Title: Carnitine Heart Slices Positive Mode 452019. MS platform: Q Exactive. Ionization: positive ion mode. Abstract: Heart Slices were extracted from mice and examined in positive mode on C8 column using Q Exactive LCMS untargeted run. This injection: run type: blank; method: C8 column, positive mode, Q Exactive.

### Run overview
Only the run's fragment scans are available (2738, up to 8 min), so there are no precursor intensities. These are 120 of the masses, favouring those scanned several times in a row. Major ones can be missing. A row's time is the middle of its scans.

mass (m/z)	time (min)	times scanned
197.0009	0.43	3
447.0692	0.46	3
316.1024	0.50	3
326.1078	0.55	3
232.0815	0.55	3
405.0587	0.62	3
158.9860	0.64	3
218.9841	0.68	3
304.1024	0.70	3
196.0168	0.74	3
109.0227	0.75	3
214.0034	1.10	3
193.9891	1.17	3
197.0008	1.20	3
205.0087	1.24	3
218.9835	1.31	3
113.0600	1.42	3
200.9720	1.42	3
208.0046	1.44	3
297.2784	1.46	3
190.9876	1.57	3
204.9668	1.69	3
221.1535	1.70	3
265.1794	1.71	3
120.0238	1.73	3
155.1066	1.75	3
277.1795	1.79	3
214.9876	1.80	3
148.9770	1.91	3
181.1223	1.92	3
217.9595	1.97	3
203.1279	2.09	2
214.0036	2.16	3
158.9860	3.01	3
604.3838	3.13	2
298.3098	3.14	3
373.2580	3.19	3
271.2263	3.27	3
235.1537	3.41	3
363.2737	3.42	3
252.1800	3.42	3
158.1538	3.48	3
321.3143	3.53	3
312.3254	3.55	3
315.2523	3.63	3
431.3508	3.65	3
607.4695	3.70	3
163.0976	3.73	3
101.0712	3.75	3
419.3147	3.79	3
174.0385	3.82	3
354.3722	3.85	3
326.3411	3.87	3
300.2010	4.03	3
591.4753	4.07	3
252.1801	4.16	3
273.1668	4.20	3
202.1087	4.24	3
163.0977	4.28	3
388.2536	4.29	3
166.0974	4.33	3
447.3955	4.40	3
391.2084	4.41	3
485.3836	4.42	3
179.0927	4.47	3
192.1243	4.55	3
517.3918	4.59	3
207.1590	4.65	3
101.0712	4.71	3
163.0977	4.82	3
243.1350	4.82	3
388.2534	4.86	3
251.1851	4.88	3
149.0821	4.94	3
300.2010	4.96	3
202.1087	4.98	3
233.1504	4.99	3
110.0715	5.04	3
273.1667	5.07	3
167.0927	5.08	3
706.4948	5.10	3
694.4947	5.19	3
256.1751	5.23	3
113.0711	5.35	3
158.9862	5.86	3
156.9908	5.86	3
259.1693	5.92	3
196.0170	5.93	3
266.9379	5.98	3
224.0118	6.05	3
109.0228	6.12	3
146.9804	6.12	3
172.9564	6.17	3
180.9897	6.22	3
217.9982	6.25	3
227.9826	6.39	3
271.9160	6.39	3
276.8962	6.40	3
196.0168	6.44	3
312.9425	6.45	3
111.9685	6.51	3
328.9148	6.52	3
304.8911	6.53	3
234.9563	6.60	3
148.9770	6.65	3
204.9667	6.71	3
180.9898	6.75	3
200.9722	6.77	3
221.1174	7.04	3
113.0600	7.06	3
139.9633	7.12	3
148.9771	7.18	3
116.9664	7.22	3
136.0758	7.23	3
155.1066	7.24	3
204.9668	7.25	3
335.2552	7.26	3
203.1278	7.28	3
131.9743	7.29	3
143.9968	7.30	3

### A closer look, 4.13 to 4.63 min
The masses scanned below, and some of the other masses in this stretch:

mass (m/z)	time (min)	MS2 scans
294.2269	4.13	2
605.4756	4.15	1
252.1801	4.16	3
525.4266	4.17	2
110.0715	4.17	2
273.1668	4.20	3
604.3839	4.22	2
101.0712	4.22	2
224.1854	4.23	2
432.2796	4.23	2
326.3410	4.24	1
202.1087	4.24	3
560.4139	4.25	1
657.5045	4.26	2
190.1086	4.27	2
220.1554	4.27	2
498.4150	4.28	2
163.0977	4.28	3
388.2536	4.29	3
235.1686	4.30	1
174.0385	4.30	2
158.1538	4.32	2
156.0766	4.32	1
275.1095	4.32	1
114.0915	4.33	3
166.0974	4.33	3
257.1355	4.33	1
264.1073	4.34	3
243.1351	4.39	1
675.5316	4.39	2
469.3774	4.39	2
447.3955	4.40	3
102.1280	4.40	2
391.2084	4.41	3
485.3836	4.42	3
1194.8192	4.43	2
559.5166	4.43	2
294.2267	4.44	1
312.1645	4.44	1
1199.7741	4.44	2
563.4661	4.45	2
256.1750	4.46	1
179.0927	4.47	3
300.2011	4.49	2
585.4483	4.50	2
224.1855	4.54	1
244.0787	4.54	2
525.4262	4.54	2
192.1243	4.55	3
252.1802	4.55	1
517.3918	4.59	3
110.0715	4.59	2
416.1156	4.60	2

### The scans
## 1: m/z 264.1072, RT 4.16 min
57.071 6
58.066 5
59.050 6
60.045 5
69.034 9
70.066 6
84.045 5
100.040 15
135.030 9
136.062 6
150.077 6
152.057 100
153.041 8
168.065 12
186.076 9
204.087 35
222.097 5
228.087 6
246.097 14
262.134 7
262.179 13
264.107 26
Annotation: Ion formula probably C10H18NO7+. The call may need more than this one scan.

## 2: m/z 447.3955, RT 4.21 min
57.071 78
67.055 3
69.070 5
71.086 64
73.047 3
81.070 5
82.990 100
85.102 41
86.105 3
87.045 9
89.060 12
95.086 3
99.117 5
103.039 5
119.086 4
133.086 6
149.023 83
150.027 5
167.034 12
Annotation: C26H56O3P+; most likely C26H55O3P as [M+H]+. No structure assigned. Estimated probability 0.85.
Annotated peaks:
- 57.071 = C4H9+
- 69.070 = C5H9+
- 71.086 = C5H11+
- 81.070 = C6H9+
- 82.990 = H4O3P+
- 85.102 = C6H13+
- 99.117 = C7H15+

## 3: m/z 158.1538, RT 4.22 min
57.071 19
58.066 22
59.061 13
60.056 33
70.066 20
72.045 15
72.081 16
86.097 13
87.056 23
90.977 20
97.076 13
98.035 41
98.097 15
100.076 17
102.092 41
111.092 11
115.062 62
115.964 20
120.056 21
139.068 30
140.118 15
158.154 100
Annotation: C9H20NO+; most likely C9H19NO as [M+H]+. No structure assigned.

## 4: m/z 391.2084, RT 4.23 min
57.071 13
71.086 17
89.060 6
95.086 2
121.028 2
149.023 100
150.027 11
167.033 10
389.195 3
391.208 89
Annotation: Fragments with one fitting formula: 89.060 C4H9O2+, 71.086 C5H11+. Candidate ion formulas, none certain: C20H32NaO6+ 0.10. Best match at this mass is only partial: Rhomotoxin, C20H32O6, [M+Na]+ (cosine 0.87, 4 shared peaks).

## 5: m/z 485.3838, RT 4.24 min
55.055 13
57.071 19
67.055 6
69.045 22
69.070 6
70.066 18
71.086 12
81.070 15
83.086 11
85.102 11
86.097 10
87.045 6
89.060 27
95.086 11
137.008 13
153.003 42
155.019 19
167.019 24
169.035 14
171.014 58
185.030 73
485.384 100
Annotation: Fragments with one fitting formula: 95.086 C7H11+, 89.060 C4H9O2+, 87.045 C4H7O2+, 86.097 C5H12N+, 85.102 C6H13+, 83.086 C6H11+, 81.070 C6H9+, 71.086 C5H11+, 70.066 C4H8N+, 69.070 C5H9+, 69.045 C3H5N2+, 67.055 C5H7+, 55.055 C4H7+. Possible markers: 89.060 (polyethylene glycol unit), 70.066 (proline immonium).

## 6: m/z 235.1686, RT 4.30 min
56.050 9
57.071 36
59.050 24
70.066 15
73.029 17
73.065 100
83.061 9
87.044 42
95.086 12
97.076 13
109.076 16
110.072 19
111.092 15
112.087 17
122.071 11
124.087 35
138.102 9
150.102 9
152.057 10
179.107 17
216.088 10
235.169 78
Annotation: Neutral losses: C4H8 to 179.107. Fragments with one fitting formula: 112.087 C5H10N3+, 110.072 C5H8N3+, 95.086 C7H11+, 87.044 C4H7O2+, 73.065 C4H9O+, 73.029 C3H5O2+, 70.066 C4H8N+, 59.050 C3H7O+, 57.071 C4H9+, 56.050 C3H6N+. Possible markers: 110.072 (histidine immonium).

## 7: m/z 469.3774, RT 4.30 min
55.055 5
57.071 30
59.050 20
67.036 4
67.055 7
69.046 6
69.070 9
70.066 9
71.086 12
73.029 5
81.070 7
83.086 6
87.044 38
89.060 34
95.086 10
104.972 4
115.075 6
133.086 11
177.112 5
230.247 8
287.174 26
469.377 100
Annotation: Elutes with scan 2, and the two masses fit one molecule, C26H55O3P, as [M+H]+ there and [M+Na]+ here. Without that clue: Fragments with one fitting formula: 133.086 C6H13O3+, 115.075 C6H11O2+, 95.086 C7H11+, 89.060 C4H9O2+, 87.044 C4H7O2+, 83.086 C6H11+, 81.070 C6H9+, 73.029 C3H5O2+, 71.086 C5H11+, 70.066 C4H8N+, 69.070 C5H9+, 67.055 C5H7+. Possible markers: 133.086 (polyethylene glycol unit), 89.060 (polyethylene glycol unit), 70.066 (proline immonium).

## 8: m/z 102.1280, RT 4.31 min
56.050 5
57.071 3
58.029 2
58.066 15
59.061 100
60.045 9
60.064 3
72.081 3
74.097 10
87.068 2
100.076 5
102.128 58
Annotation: Ion formula C6H16N+; adduct and structure open. Some main peaks are unassigned, so the spectrum may be mixed.

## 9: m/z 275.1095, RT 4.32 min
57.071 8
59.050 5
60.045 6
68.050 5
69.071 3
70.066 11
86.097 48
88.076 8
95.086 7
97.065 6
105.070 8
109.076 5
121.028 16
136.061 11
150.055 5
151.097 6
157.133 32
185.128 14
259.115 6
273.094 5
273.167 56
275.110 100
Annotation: Fragments with one fitting formula: 151.097 C6H15O4+, 109.076 C6H9N2+, 105.070 C8H9+, 97.065 C6H9O+, 95.086 C7H11+, 70.066 C4H8N+, 69.071 C5H9+, 68.050 C4H6N+, 60.045 C2H6NO+, 59.050 C3H7O+, 57.071 C4H9+. Possible markers: 70.066 (proline immonium).

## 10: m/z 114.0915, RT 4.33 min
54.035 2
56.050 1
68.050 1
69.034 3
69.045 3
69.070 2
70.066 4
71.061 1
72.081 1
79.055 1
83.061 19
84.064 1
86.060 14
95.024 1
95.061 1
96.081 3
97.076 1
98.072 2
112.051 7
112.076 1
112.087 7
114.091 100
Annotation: C6H12NO+; most likely C6H11NO as [M+H]+. No structure assigned.

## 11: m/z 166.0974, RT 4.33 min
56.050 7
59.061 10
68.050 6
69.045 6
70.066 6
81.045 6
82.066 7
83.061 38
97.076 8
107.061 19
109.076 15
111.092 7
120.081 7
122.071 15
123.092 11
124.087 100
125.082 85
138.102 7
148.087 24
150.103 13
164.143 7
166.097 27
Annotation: C8H12N3O+; most likely C8H11N3O as [M+H]+. No structure assigned. Estimated probability 0.85.
Possible structures for C8H11N3O [M+H]+ (probability):
- 9% N-(2,5-dimethylpyrimidin-4-yl)acetamide, CC(=O)Nc1nc(C)ncc1C (in silico)
- 4% CC(=O)Nc1cnc(C)nc1C (in silico)
- 4% CC(=O)Nc1nc(C)cnc1C (in silico)
- 83% other
Annotated peaks:
- 56.050 = C3H6N+
- 59.061 = C2H7N2+
- 68.050 = C4H6N+ loss of C4H6N2O
- 69.045 = C3H5N2+ loss of C5H7NO
- 70.066 = C4H8N+ loss of C4H4N2O
- 81.045 = C4H5N2+ loss of C4H7NO
- 82.066 = C5H8N+ loss of C3H4N2O
- 83.061 = C4H7N2+ loss of C4H5NO
- 97.076 = C5H9N2+ loss of C3H3NO
- 107.061 = C6H7N2+ loss of C2H5NO
- 109.076 = C6H9N2+ loss of C2H3NO
- 111.092 = C6H11N2+ loss of C2HNO
- 122.071 = C6H8N3+ loss of C2H4O
- 123.092 = C7H11N2+ loss of HNCO
- 124.087 = C6H10N3+ loss of C2H2O
- 138.102 = C7H12N3+ loss of CO
- 148.087 = C8H10N3+ loss of H2O
- 166.097 = C8H12N3O+ (precursor)

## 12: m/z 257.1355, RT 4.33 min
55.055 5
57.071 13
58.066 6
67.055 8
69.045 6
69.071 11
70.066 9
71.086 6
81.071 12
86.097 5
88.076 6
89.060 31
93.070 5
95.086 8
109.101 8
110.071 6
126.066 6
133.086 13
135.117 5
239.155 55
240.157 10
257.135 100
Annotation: Fragments with one fitting formula: 133.086 C6H13O3+, 126.066 C5H8N3O+, 110.071 C5H8N3+, 95.086 C7H11+, 93.070 C7H9+, 89.060 C4H9O2+, 88.076 C4H10NO+, 81.071 C6H9+, 71.086 C5H11+, 69.071 C5H9+, 67.055 C5H7+, 58.066 C3H8N+, 55.055 C4H7+. Possible markers: 133.086 (polyethylene glycol unit), 89.060 (polyethylene glycol unit).

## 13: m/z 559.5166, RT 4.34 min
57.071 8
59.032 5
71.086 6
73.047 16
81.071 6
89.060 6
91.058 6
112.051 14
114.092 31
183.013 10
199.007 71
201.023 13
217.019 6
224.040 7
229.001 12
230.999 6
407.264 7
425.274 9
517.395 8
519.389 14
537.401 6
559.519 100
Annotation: Fragments with one fitting formula: 114.092 C6H12NO+, 112.051 C4H6N3O+, 89.060 C4H9O2+, 81.071 C6H9+, 71.086 C5H11+.

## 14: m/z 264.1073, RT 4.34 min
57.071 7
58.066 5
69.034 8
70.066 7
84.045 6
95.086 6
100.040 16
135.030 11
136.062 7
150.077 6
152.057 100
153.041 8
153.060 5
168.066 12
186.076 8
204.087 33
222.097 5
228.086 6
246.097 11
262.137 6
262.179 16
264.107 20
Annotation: Ion formula probably C10H18NO7+. The call may need more than this one scan.

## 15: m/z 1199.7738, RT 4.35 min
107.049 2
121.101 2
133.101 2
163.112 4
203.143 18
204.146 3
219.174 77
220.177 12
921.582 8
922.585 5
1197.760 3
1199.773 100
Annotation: Best structure, with high confidence: Antioxidant 1010, CC(C)(C)c1cc(CCC(=O)OCC(COC(=O)CCc2cc(C(C)(C)C)c(O)c(C(C)(C)C)c2)(COC(=O)CCc2cc(C(C)(C)C)c(O)c(C(C)(C)C)c2)COC(=O)CCc2cc(C(C)(C)C)c(O)c(C(C)(C)C)c2)cc(C(C)(C)C)c1O (C73H108O12, [M+Na]+). Estimated probability 0.94.
Possible structures for C73H108O12 [M+Na]+ (probability):
- 94% Antioxidant 1010, CC(C)(C)c1cc(CCC(=O)OCC(COC(=O)CCc2cc(C(C)(C)C)c(O)c(C(C)(C)C)c2)(COC(=O)CCc2cc(C(C)(C)C)c(O)c(C(C)(C)C)c2)COC(=O)CCc2cc(C(C)(C)C)c(O)c(C(C)(C)C)c2)cc(C(C)(C)C)c1O
- 6% other
Annotated peaks:
- 163.112 = C11H15O+
- 203.143 = C14H19O+
- 219.174 = C15H23O+ from *Cc1cc(C(C)(C)C)c(O)c(C(C)(C)C)c1
- 1199.773 = C73H108NaO12+ (precursor)

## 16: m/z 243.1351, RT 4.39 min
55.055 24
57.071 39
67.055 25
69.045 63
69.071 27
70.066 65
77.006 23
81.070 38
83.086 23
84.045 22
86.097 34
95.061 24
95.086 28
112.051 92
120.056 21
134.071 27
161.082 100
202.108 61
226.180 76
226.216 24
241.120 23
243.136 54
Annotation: Ion formula C12H15N6+; adduct and structure open. Another ion of the same compound would help confirm this. Estimated probability 0.91.
Annotated peaks:
- 55.055 = C4H7+
- 57.071 = C4H9+
- 67.055 = C5H7+
- 69.045 = C3H5N2+
- 69.071 = C5H9+
- 70.066 = C4H8N+
- 81.070 = C6H9+
- 83.086 = C6H11+
- 95.061 = C5H7N2+
- 95.086 = C7H11+
- 120.056 = C6H6N3+
- 134.071 = C7H8N3+
- 161.082 = C8H9N4+ loss of C4H6N2
- 202.108 = C10H12N5+ loss of C2H3N
- 243.136 = C12H15N6+ (precursor)

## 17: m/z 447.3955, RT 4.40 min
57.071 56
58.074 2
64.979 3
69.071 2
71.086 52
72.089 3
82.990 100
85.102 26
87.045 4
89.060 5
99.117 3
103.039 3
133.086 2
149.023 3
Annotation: C26H56O3P+; most likely C26H55O3P as [M+H]+. No structure assigned. Estimated probability 0.88.
Annotated peaks:
- 57.071 = C4H9+
- 71.086 = C5H11+
- 82.990 = H4O3P+
- 85.102 = C6H13+

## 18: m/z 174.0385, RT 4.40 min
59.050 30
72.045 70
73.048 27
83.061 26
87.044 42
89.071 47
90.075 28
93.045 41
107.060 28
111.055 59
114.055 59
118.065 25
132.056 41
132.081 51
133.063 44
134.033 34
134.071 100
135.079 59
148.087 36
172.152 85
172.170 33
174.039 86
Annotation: Fragments with one fitting formula: 114.055 C5H8NO2+, 111.055 C5H7N2O+, 107.060 C6H7N2+, 87.044 C4H7O2+, 72.045 C3H6NO+, 59.050 C3H7O+.

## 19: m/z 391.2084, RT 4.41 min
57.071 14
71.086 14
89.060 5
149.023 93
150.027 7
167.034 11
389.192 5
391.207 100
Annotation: Fragments with one fitting formula: 89.060 C4H9O2+, 71.086 C5H11+, 57.071 C4H9+. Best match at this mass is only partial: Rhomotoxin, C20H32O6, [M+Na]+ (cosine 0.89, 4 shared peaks).

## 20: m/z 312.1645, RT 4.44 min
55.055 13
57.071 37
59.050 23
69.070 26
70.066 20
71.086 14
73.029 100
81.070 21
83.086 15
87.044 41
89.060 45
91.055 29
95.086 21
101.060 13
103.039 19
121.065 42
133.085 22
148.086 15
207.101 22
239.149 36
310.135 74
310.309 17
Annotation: Fragments with one fitting formula: 121.065 C8H9O+, 103.039 C4H7O3+, 101.060 C5H9O2+, 95.086 C7H11+, 91.055 C7H7+, 89.060 C4H9O2+, 87.044 C4H7O2+, 83.086 C6H11+, 81.070 C6H9+, 73.029 C3H5O2+, 70.066 C4H8N+, 69.070 C5H9+. Possible markers: 91.055 (benzyl or tropylium), 89.060 (polyethylene glycol unit), 70.066 (proline immonium).

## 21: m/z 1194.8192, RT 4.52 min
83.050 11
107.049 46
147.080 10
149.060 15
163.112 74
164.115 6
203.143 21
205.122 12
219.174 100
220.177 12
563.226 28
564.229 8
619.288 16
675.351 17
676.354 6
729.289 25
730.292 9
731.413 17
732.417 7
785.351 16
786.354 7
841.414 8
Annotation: Elutes with scan 15, and the two masses fit one molecule, C73H108O12, as [M+Na]+ there and [M+NH4]+ here. Likely Antioxidant 1010, CC(C)(C)c1cc(CCC(=O)OCC(COC(=O)CCc2cc(C(C)(C)C)c(O)c(C(C)(C)C)c2)(COC(=O)CCc2cc(C(C)(C)C)c(O)c(C(C)(C)C)c2)COC(=O)CCc2cc(C(C)(C)C)c(O)c(C(C)(C)C)c2)cc(C(C)(C)C)c1O (C73H108O12, [M+NH4]+). Estimated probability 0.83.
Possible structures for C73H108O12 [M+NH4]+ (probability):
- 83% Antioxidant 1010, CC(C)(C)c1cc(CCC(=O)OCC(COC(=O)CCc2cc(C(C)(C)C)c(O)c(C(C)(C)C)c2)(COC(=O)CCc2cc(C(C)(C)C)c(O)c(C(C)(C)C)c2)COC(=O)CCc2cc(C(C)(C)C)c(O)c(C(C)(C)C)c2)cc(C(C)(C)C)c1O
- 17% other
Annotated peaks:
- 83.050 = C5H7O+
- 107.049 = C7H7O+ hydroxybenzyl
- 147.080 = C10H11O+
- 149.060 = C9H9O2+
- 163.112 = C11H15O+
- 203.143 = C14H19O+
- 205.122 = C13H17O2+
- 219.174 = C15H23O+ from *Cc1cc(C(C)(C)C)c(O)c(C(C)(C)C)c1
- 729.289 = C41H45O12+
- 785.351 = C45H53O12+
- 841.414 = C49H61O12+

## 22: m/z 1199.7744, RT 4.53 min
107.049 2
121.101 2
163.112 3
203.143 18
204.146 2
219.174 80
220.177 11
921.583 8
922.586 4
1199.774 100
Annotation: Best structure, with high confidence: Antioxidant 1010, CC(C)(C)c1cc(CCC(=O)OCC(COC(=O)CCc2cc(C(C)(C)C)c(O)c(C(C)(C)C)c2)(COC(=O)CCc2cc(C(C)(C)C)c(O)c(C(C)(C)C)c2)COC(=O)CCc2cc(C(C)(C)C)c(O)c(C(C)(C)C)c2)cc(C(C)(C)C)c1O (C73H108O12, [M+Na]+). Estimated probability 0.95.
Possible structures for C73H108O12 [M+Na]+ (probability):
- 95% Antioxidant 1010, CC(C)(C)c1cc(CCC(=O)OCC(COC(=O)CCc2cc(C(C)(C)C)c(O)c(C(C)(C)C)c2)(COC(=O)CCc2cc(C(C)(C)C)c(O)c(C(C)(C)C)c2)COC(=O)CCc2cc(C(C)(C)C)c(O)c(C(C)(C)C)c2)cc(C(C)(C)C)c1O
- 5% other
Annotated peaks:
- 203.143 = C14H19O+
- 219.174 = C15H23O+ from *Cc1cc(C(C)(C)C)c(O)c(C(C)(C)C)c1
- 921.583 = C56H82NaO9+
- 1199.774 = C73H108NaO12+ (precursor)

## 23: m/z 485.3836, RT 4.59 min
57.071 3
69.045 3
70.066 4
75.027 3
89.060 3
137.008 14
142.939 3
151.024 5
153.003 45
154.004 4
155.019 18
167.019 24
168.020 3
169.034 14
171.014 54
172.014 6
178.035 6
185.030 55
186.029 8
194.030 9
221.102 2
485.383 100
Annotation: Fragments with one fitting formula: 70.066 C4H8N+, 57.071 C4H9+.

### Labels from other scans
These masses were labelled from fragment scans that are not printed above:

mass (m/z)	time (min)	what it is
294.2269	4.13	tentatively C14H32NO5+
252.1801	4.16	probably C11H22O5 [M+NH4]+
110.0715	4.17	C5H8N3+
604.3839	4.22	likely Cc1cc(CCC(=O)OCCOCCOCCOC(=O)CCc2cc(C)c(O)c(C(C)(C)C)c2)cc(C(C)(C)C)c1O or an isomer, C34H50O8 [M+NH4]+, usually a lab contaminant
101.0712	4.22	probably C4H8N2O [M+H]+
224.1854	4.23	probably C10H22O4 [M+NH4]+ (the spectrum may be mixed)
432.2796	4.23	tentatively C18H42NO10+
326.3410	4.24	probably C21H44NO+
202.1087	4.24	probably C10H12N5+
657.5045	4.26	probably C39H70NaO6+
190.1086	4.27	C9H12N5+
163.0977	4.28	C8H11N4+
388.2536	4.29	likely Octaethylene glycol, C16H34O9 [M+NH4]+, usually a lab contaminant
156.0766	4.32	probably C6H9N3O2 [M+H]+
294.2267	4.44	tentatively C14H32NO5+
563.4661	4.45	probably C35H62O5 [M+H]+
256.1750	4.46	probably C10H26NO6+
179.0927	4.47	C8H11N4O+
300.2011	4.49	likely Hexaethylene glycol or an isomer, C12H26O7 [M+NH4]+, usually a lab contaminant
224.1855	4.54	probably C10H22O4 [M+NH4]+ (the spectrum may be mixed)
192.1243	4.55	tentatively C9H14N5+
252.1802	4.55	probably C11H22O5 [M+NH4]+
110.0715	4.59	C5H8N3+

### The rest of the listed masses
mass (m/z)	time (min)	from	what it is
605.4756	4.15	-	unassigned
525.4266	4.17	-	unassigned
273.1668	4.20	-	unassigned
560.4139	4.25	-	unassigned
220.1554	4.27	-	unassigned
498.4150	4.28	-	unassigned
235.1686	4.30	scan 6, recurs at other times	unassigned (perhaps background, or a peak's tail)
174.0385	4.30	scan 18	unassigned
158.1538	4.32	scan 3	probably C9H19NO [M+H]+
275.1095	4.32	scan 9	unassigned
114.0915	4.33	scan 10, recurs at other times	probably C6H11NO [M+H]+ (perhaps background, or a peak's tail)
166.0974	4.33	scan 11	probably C8H11N3O [M+H]+
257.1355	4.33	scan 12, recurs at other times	unassigned (perhaps background, or a peak's tail)
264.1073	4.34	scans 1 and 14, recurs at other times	tentatively C10H18NO7+ (perhaps background, or a peak's tail)
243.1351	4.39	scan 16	probably C12H15N6+
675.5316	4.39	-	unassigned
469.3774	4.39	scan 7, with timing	probably [M+Na]+ of the molecule that gives 447.3955 (C26H55O3P)
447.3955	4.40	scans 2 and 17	probably C26H55O3P [M+H]+
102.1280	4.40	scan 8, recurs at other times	probably C6H16N+ (the spectrum may be mixed) (perhaps background, or a peak's tail)
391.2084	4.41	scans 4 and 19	unassigned
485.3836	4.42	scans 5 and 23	unassigned
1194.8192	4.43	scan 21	likely Antioxidant 1010, C73H108O12 [M+NH4]+, usually a lab contaminant
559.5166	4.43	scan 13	unassigned
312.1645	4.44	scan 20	unassigned
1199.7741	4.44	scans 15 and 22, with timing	probably [M+Na]+ of the molecule that gives 1194.8192 (likely Antioxidant 1010), usually a lab contaminant
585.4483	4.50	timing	probably [M+Na]+ of the molecule that gives 563.4661 (C35H62O5)
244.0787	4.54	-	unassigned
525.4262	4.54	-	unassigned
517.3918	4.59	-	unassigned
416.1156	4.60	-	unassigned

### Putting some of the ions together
- At 4.40 min, 2 masses probably come from one molecule, C26H55O3P: 447.3955 [M+H]+ and 469.3774 [M+Na]+.
- At 4.43 min, 2 masses probably come from one molecule, likely Antioxidant 1010 (C73H108O12), usually a lab contaminant: 1194.8192 [M+NH4]+ and 1199.7741 [M+Na]+.
- At 4.45 min, 2 masses probably come from one molecule, C35H62O5: 563.4661 [M+H]+ and 585.4483 [M+Na]+.